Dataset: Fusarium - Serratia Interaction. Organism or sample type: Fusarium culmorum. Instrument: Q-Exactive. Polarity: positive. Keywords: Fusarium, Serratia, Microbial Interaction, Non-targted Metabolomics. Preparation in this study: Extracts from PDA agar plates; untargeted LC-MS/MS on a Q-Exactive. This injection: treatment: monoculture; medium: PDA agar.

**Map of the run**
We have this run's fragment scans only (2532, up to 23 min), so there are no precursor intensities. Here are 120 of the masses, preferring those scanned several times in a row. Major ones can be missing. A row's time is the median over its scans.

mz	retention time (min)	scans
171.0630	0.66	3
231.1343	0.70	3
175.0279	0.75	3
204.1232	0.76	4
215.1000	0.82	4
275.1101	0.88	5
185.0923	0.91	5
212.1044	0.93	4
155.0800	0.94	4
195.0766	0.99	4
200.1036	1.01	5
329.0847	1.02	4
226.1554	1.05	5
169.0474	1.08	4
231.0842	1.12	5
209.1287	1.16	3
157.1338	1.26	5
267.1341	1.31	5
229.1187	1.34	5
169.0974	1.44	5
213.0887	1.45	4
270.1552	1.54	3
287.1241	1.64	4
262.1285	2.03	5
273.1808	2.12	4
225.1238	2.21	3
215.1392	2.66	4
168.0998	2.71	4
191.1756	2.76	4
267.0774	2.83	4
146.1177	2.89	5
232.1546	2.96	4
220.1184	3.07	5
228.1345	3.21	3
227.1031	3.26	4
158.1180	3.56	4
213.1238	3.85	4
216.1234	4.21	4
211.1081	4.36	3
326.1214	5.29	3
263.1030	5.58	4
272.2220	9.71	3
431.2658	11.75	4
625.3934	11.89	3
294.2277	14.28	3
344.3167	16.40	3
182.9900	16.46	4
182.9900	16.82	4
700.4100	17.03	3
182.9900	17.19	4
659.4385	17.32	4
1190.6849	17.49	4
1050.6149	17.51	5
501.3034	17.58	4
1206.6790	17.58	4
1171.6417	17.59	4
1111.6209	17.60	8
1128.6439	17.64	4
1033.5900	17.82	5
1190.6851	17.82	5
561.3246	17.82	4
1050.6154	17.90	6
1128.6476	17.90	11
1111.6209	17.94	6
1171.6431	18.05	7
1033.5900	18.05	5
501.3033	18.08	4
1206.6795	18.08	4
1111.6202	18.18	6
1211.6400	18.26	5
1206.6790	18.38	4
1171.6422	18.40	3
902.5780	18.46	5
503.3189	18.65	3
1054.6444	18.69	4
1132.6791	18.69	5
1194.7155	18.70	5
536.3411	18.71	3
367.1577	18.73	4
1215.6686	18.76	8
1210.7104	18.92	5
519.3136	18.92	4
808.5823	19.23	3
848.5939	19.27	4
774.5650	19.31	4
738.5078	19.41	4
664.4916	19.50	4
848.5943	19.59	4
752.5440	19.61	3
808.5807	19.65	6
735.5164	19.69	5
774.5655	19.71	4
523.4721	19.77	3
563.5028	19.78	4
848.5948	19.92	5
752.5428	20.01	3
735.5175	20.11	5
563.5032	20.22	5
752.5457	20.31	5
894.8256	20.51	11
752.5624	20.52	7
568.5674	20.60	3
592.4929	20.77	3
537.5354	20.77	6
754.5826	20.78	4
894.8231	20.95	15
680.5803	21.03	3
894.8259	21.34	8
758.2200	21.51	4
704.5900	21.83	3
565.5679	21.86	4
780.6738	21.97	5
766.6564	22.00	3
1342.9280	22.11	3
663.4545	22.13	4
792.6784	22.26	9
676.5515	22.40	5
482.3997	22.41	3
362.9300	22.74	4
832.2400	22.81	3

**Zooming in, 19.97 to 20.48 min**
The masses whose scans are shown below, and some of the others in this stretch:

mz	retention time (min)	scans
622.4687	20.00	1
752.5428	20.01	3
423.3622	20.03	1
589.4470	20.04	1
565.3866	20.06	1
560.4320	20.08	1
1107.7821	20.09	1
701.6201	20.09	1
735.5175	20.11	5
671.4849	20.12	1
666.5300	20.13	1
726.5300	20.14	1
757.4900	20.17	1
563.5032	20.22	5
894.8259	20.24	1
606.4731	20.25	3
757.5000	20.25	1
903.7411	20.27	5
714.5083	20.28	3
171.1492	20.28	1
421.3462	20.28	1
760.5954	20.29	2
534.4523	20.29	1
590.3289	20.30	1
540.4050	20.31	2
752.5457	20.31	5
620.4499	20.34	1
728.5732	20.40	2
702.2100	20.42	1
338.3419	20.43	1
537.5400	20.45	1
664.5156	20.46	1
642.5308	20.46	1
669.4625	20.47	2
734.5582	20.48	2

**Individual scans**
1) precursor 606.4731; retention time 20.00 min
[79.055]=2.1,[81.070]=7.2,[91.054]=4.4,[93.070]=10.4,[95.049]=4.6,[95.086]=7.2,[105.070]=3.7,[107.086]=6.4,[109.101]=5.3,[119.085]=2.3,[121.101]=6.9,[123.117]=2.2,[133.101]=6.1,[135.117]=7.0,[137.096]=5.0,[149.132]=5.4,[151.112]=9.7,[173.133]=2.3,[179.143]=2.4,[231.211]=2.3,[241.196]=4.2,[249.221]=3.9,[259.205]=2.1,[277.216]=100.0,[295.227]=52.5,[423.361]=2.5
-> Composition C36H64NO6+; not identified further. Another ion of the same compound would help confirm this. Confidence 0.91.
Annotated peaks:
- m/z 81.070 C6H9+
- m/z 91.054 C7H7+
- m/z 93.070 C7H9+
- m/z 95.049 C6H7O+
- m/z 95.086 C7H11+
- m/z 107.086 C8H11+
- m/z 109.101 C8H13+
- m/z 121.101 C9H13+
- m/z 133.101 C10H13+
- m/z 135.117 C10H15+
- m/z 137.096 C9H13O+
- m/z 149.132 C11H17+
- m/z 151.112 C10H15O+
- m/z 241.196 C18H25+
- m/z 277.216 C18H29O2+
- m/z 295.227 C18H31O3+

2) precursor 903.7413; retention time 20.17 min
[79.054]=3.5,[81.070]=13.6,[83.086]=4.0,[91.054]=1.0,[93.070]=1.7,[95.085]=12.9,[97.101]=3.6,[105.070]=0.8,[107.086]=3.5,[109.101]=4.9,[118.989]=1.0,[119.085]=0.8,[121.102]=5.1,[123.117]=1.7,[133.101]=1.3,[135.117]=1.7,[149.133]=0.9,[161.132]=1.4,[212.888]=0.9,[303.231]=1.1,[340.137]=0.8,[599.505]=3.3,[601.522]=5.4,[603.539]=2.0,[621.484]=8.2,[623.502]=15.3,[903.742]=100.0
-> Likely formula C57H100O6 ([M+Na]+, ion C57H100NaO6+). Confidence 0.97. Likely class: Glycerolipids.
Annotated peaks:
- m/z 79.054 C6H7+
- m/z 81.070 C6H9+
- m/z 83.086 C6H11+
- m/z 91.054 C7H7+
- m/z 93.070 C7H9+
- m/z 95.085 C7H11+
- m/z 97.101 C7H13+
- m/z 105.070 C8H9+
- m/z 107.086 C8H11+
- m/z 109.101 C8H13+
- m/z 119.085 C9H11+
- m/z 121.102 C9H13+
- m/z 123.117 C9H15+
- m/z 133.101 C10H13+
- m/z 135.117 C10H15+
- m/z 149.133 C11H17+
- m/z 161.132 C12H17+
- m/z 303.231 C18H32NaO2+
- m/z 599.505 C39H67O4+
- m/z 601.522 C39H69O4+
- m/z 621.484 C39H66NaO4+
- m/z 903.742 precursor

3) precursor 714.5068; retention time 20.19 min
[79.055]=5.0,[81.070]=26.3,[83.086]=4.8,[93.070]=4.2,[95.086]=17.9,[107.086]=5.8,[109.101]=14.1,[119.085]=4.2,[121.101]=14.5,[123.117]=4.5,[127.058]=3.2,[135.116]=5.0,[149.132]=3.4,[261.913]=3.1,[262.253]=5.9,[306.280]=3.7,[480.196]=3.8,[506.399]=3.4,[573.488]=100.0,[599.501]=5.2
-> [M+H]+ of PE 34:3, C39H72NO8P (rule-based lipid annotation). Only the total of carbons and double bonds is known.
Annotated peaks:
- m/z 79.055 C6H7+
- m/z 81.070 C6H9+
- m/z 83.086 C6H11+
- m/z 93.070 C7H9+
- m/z 95.086 C7H11+
- m/z 107.086 C8H11+
- m/z 109.101 C8H13+
- m/z 119.085 C9H11+
- m/z 121.101 C9H13+
- m/z 123.117 C9H15+
- m/z 135.116 C10H15+
- m/z 262.253 C18H32N+
- m/z 573.488 C37H65O4+

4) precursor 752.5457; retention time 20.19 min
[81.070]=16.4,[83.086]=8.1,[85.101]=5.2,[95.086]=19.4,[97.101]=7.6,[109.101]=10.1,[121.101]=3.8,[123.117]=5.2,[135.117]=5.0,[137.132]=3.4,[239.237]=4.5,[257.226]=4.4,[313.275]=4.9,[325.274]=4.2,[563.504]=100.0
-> PG 33:1, C39H75O10P, [M+NH4]+; phosphatidylglycerol (or its isomer BMP) by its class-specific fragments.
Annotated peaks:
- m/z 81.070 C6H9+
- m/z 83.086 C6H11+
- m/z 85.101 C6H13+
- m/z 95.086 C7H11+
- m/z 97.101 C7H13+
- m/z 109.101 C8H13+
- m/z 123.117 C9H15+
- m/z 135.117 C10H15+
- m/z 239.237 C16H31O+
- m/z 257.226 C19H29+
- m/z 325.274 C20H37O3+
- m/z 563.504 C36H67O4+

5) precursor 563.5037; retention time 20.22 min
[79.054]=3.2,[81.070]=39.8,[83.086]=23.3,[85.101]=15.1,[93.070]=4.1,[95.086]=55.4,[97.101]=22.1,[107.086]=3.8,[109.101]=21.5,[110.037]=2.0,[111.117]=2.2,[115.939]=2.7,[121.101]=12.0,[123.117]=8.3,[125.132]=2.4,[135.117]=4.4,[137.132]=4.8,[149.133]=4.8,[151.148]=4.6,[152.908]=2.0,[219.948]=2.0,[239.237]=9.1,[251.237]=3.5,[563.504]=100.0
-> Composition C36H67O4+; not identified further. Confidence 0.99. Likely class: Glycerolipids.
Annotated peaks:
- m/z 79.054 C6H7+
- m/z 81.070 C6H9+
- m/z 83.086 C6H11+
- m/z 85.101 C6H13+
- m/z 93.070 C7H9+
- m/z 95.086 C7H11+
- m/z 97.101 C7H13+
- m/z 107.086 C8H11+
- m/z 109.101 C8H13+
- m/z 121.101 C9H13+
- m/z 123.117 C9H15+
- m/z 125.132 C9H17+
- m/z 135.117 C10H15+
- m/z 137.132 C10H17+
- m/z 149.133 C11H17+
- m/z 151.148 C11H19+
- m/z 239.237 C16H31O+
- m/z 251.237 C17H31O+
- m/z 563.504 precursor

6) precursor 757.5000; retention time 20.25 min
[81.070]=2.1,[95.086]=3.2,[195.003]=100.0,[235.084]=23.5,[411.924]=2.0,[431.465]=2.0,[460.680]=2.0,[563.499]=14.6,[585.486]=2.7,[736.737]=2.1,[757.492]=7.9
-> Appears at about the same time as scan 4, and together they fit one molecule, C39H75O10P, as [M+NH4]+ there and [M+Na]+ here. So this ion is probably C39H75NaO10P+.
Annotated peaks:
- m/z 195.003 C3H9NaO6P+
- m/z 563.499 C34H68NaO4+
- m/z 757.492 precursor

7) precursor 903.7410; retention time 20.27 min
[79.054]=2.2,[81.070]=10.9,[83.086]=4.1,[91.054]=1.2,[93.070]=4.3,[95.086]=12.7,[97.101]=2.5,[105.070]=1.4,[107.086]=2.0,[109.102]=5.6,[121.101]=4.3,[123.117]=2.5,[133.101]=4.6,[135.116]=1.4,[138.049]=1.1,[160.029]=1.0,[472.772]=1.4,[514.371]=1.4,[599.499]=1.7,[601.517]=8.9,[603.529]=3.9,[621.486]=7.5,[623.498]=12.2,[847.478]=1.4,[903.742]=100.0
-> Likely formula C57H100O6 ([M+Na]+, ion C57H100NaO6+). Confidence 0.97. Likely class: Glycerolipids.
Annotated peaks:
- m/z 79.054 C6H7+
- m/z 81.070 C6H9+
- m/z 83.086 C6H11+
- m/z 91.054 C7H7+
- m/z 93.070 C7H9+
- m/z 95.086 C7H11+
- m/z 97.101 C7H13+
- m/z 105.070 C8H9+
- m/z 107.086 C8H11+
- m/z 109.102 C8H13+
- m/z 121.101 C9H13+
- m/z 123.117 C9H15+
- m/z 133.101 C10H13+
- m/z 135.116 C10H15+
- m/z 601.517 C37H70NaO4+
- m/z 903.742 precursor

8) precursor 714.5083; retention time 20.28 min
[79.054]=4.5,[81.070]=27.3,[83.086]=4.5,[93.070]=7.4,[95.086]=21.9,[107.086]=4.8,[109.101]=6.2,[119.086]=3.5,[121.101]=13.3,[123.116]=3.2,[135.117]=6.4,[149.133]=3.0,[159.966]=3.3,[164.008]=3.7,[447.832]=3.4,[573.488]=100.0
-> Lipid: PE 34:3 (C39H72NO8P, [M+H]+).
Annotated peaks:
- m/z 79.054 C6H7+
- m/z 81.070 C6H9+
- m/z 83.086 C6H11+
- m/z 93.070 C7H9+
- m/z 95.086 C7H11+
- m/z 107.086 C8H11+
- m/z 109.101 C8H13+
- m/z 121.101 C9H13+
- m/z 135.117 C10H15+
- m/z 573.488 C37H65O4+

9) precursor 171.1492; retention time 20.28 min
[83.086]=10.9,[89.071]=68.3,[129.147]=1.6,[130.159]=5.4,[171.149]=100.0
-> Likely formula C9H18N2O ([M+H]+, ion C9H19N2O+). Confidence 0.94.
Annotated peaks:
- m/z 83.086 C6H11+ loss of C3H8N2O
- m/z 89.071 C3H9N2O+ loss of C6H10
- m/z 171.149 precursor

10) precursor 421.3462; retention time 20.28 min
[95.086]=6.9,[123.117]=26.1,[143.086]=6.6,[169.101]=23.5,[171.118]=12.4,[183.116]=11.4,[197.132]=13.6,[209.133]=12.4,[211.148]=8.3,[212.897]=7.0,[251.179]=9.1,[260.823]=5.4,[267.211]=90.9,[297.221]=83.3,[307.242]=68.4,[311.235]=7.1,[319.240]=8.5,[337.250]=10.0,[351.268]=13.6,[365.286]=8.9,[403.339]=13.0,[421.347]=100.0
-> The ion is best explained as C30H45O+.
Annotated peaks:
- m/z 95.086 C7H11+
- m/z 123.117 C9H15+
- m/z 143.086 C11H11+
- m/z 169.101 C13H13+
- m/z 171.118 C13H15+
- m/z 183.116 C14H15+
- m/z 197.132 C15H17+
- m/z 209.133 C16H17+
- m/z 211.148 C16H19+
- m/z 251.179 C19H23+
- m/z 267.211 C20H27+
- m/z 297.221 C21H29O+
- m/z 307.242 C23H31+
- m/z 351.268 C25H35O+ loss of C5H10
- m/z 421.347 precursor

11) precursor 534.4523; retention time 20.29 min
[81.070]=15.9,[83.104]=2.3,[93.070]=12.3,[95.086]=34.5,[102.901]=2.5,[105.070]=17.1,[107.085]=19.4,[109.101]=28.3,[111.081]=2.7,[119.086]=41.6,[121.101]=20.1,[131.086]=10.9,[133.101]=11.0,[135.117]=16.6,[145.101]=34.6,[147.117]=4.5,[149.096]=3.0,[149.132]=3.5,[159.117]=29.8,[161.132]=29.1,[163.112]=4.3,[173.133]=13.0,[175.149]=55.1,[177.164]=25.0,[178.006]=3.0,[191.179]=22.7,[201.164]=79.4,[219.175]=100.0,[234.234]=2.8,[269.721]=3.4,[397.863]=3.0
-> Composition C33H60NO4+; not identified further. Confidence 0.99.
Annotated peaks:
- m/z 81.070 C6H9+
- m/z 93.070 C7H9+
- m/z 95.086 C7H11+
- m/z 105.070 C8H9+
- m/z 107.085 C8H11+
- m/z 109.101 C8H13+
- m/z 119.086 C9H11+
- m/z 121.101 C9H13+
- m/z 131.086 C10H11+
- m/z 133.101 C10H13+
- m/z 135.117 C10H15+
- m/z 145.101 C11H13+
- m/z 147.117 C11H15+
- m/z 159.117 C12H15+
- m/z 161.132 C12H17+
- m/z 163.112 C11H15O+
- m/z 173.133 C13H17+
- m/z 175.149 C13H19+
- m/z 177.164 C13H21+
- m/z 191.179 C14H23+
- m/z 201.164 C15H21+
- m/z 219.175 C15H23O+

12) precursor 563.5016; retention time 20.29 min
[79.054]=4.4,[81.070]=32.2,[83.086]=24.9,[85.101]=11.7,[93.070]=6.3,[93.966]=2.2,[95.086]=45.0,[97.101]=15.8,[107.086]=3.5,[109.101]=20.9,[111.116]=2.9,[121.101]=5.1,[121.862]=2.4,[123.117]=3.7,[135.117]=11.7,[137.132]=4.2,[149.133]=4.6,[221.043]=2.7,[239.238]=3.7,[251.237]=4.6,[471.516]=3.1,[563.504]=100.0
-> Likely formula C36H68O5 ([M+H-H2O]+, ion C36H67O4+). Confidence 0.92. Likely class: Glycerolipids.
Annotated peaks:
- m/z 79.054 C6H7+
- m/z 81.070 C6H9+
- m/z 83.086 C6H11+
- m/z 85.101 C6H13+
- m/z 93.070 C7H9+
- m/z 95.086 C7H11+
- m/z 97.101 C7H13+
- m/z 107.086 C8H11+
- m/z 109.101 C8H13+
- m/z 111.116 C8H15+
- m/z 121.101 C9H13+
- m/z 123.117 C9H15+
- m/z 135.117 C10H15+
- m/z 137.132 C10H17+
- m/z 149.133 C11H17+
- m/z 239.238 C16H31O+
- m/z 251.237 C17H31O+
- m/z 563.504 precursor

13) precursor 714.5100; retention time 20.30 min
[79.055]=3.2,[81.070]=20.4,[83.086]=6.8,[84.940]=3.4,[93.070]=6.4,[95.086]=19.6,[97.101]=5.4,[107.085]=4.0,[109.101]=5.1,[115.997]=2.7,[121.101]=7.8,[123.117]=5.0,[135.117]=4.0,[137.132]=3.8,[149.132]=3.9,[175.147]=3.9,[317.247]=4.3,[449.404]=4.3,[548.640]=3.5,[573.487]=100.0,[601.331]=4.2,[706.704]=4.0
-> Lipid: PE 34:3 (C39H72NO8P, [M+H]+). Only the total of carbons and double bonds is known.
Annotated peaks:
- m/z 81.070 C6H9+
- m/z 83.086 C6H11+
- m/z 93.070 C7H9+
- m/z 95.086 C7H11+
- m/z 97.101 C7H13+
- m/z 107.085 C8H11+
- m/z 109.101 C8H13+
- m/z 121.101 C9H13+
- m/z 123.117 C9H15+
- m/z 317.247 C21H33O2+
- m/z 573.487 C37H65O4+

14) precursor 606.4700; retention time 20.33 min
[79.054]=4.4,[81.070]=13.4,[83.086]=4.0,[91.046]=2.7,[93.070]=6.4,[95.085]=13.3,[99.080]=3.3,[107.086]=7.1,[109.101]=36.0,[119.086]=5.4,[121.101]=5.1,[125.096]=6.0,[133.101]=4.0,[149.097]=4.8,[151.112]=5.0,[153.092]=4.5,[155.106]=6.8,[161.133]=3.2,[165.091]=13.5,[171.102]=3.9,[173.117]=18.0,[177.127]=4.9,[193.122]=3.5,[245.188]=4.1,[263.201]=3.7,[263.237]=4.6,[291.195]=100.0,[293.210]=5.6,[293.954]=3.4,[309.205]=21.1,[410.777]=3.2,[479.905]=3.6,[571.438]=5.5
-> Likely formula C36H60O6 ([M+NH4]+, ion C36H64NO6+). Confidence 0.91.
Annotated peaks:
- m/z 79.054 C6H7+
- m/z 81.070 C6H9+
- m/z 83.086 C6H11+
- m/z 93.070 C7H9+
- m/z 95.085 C7H11+
- m/z 107.086 C8H11+
- m/z 109.101 C8H13+
- m/z 119.086 C9H11+
- m/z 121.101 C9H13+
- m/z 125.096 C8H13O+
- m/z 149.097 C10H13O+
- m/z 151.112 C10H15O+
- m/z 153.092 C9H13O2+
- m/z 155.106 C9H15O2+
- m/z 165.091 C10H13O2+
- m/z 173.117 C9H17O3+
- m/z 177.127 C12H17O+
- m/z 263.237 C18H31O+
- m/z 291.195 C18H27O3+
- m/z 309.205 C18H29O4+

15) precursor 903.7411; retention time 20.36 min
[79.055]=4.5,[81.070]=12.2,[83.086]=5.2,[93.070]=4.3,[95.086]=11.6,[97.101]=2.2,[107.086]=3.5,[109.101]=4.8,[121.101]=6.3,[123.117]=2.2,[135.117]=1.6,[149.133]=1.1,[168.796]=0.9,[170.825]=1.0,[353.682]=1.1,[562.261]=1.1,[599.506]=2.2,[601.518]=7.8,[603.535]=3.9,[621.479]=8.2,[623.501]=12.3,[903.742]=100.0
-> Likely formula C57H100O6 ([M+Na]+, ion C57H100NaO6+). Confidence 0.98. Likely class: Glycerolipids.
Annotated peaks:
- m/z 79.055 C6H7+
- m/z 81.070 C6H9+
- m/z 83.086 C6H11+
- m/z 93.070 C7H9+
- m/z 95.086 C7H11+
- m/z 97.101 C7H13+
- m/z 107.086 C8H11+
- m/z 109.101 C8H13+
- m/z 121.101 C9H13+
- m/z 123.117 C9H15+
- m/z 135.117 C10H15+
- m/z 149.133 C11H17+
- m/z 903.742 precursor

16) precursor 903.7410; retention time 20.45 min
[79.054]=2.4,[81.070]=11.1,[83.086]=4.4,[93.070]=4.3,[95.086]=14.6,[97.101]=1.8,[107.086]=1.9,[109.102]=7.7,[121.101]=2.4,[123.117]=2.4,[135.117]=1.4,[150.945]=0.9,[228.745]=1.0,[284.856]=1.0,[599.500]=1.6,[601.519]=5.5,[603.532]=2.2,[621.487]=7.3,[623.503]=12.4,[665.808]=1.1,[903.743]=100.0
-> Likely formula C57H100O6 ([M+Na]+, ion C57H100NaO6+). Confidence 0.98. Likely class: Glycerolipids.
Annotated peaks:
- m/z 79.054 C6H7+
- m/z 81.070 C6H9+
- m/z 83.086 C6H11+
- m/z 93.070 C7H9+
- m/z 95.086 C7H11+
- m/z 97.101 C7H13+
- m/z 107.086 C8H11+
- m/z 109.102 C8H13+
- m/z 121.101 C9H13+
- m/z 123.117 C9H15+
- m/z 135.117 C10H15+
- m/z 599.500 C37H68NaO4+
- m/z 603.532 C37H72NaO4+
- m/z 903.743 precursor

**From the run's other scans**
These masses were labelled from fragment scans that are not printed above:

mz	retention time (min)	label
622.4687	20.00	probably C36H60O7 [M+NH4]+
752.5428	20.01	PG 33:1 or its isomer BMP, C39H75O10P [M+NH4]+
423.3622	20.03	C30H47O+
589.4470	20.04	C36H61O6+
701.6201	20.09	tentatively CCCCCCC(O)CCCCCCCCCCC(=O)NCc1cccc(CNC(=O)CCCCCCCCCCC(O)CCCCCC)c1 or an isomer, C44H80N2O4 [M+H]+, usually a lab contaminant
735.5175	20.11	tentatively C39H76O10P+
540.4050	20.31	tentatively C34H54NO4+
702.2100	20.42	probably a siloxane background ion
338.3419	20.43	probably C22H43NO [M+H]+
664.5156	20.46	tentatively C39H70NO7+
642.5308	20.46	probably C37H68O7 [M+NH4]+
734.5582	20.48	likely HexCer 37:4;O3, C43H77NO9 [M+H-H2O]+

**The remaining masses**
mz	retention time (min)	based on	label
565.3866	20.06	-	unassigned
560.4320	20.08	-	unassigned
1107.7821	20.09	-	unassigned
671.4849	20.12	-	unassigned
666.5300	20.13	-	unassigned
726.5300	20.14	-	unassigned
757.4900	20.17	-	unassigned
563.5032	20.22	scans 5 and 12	probably C36H68O5 [M+H-H2O]+
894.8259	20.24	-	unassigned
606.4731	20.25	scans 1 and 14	probably C36H60O6 [M+NH4]+
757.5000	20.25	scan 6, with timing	probably [M+Na]+ of the molecule that gives 752.5457 (PG 33:1 or its isomer BMP)
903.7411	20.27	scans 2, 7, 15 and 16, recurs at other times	probably C57H100O6 [M+Na]+ (perhaps background, or a peak's tail)
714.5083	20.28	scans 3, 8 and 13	PE 34:3, C39H72NO8P [M+H]+
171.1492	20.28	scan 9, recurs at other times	probably C9H18N2O [M+H]+ (perhaps background, or a peak's tail)
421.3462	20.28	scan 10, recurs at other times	C30H45O+ (perhaps background, or a peak's tail)
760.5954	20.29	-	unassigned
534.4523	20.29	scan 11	C33H60NO4+
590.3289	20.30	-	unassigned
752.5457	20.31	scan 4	PG 33:1 or its isomer BMP, C39H75O10P [M+NH4]+
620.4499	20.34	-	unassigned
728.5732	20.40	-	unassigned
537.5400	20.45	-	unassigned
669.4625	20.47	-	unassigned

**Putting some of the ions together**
- At 20.31 min, 2 masses probably come from one molecule, PG 33:1 or its isomer BMP (C39H75O10P): 752.5457 [M+NH4]+ and 757.5000 [M+Na]+.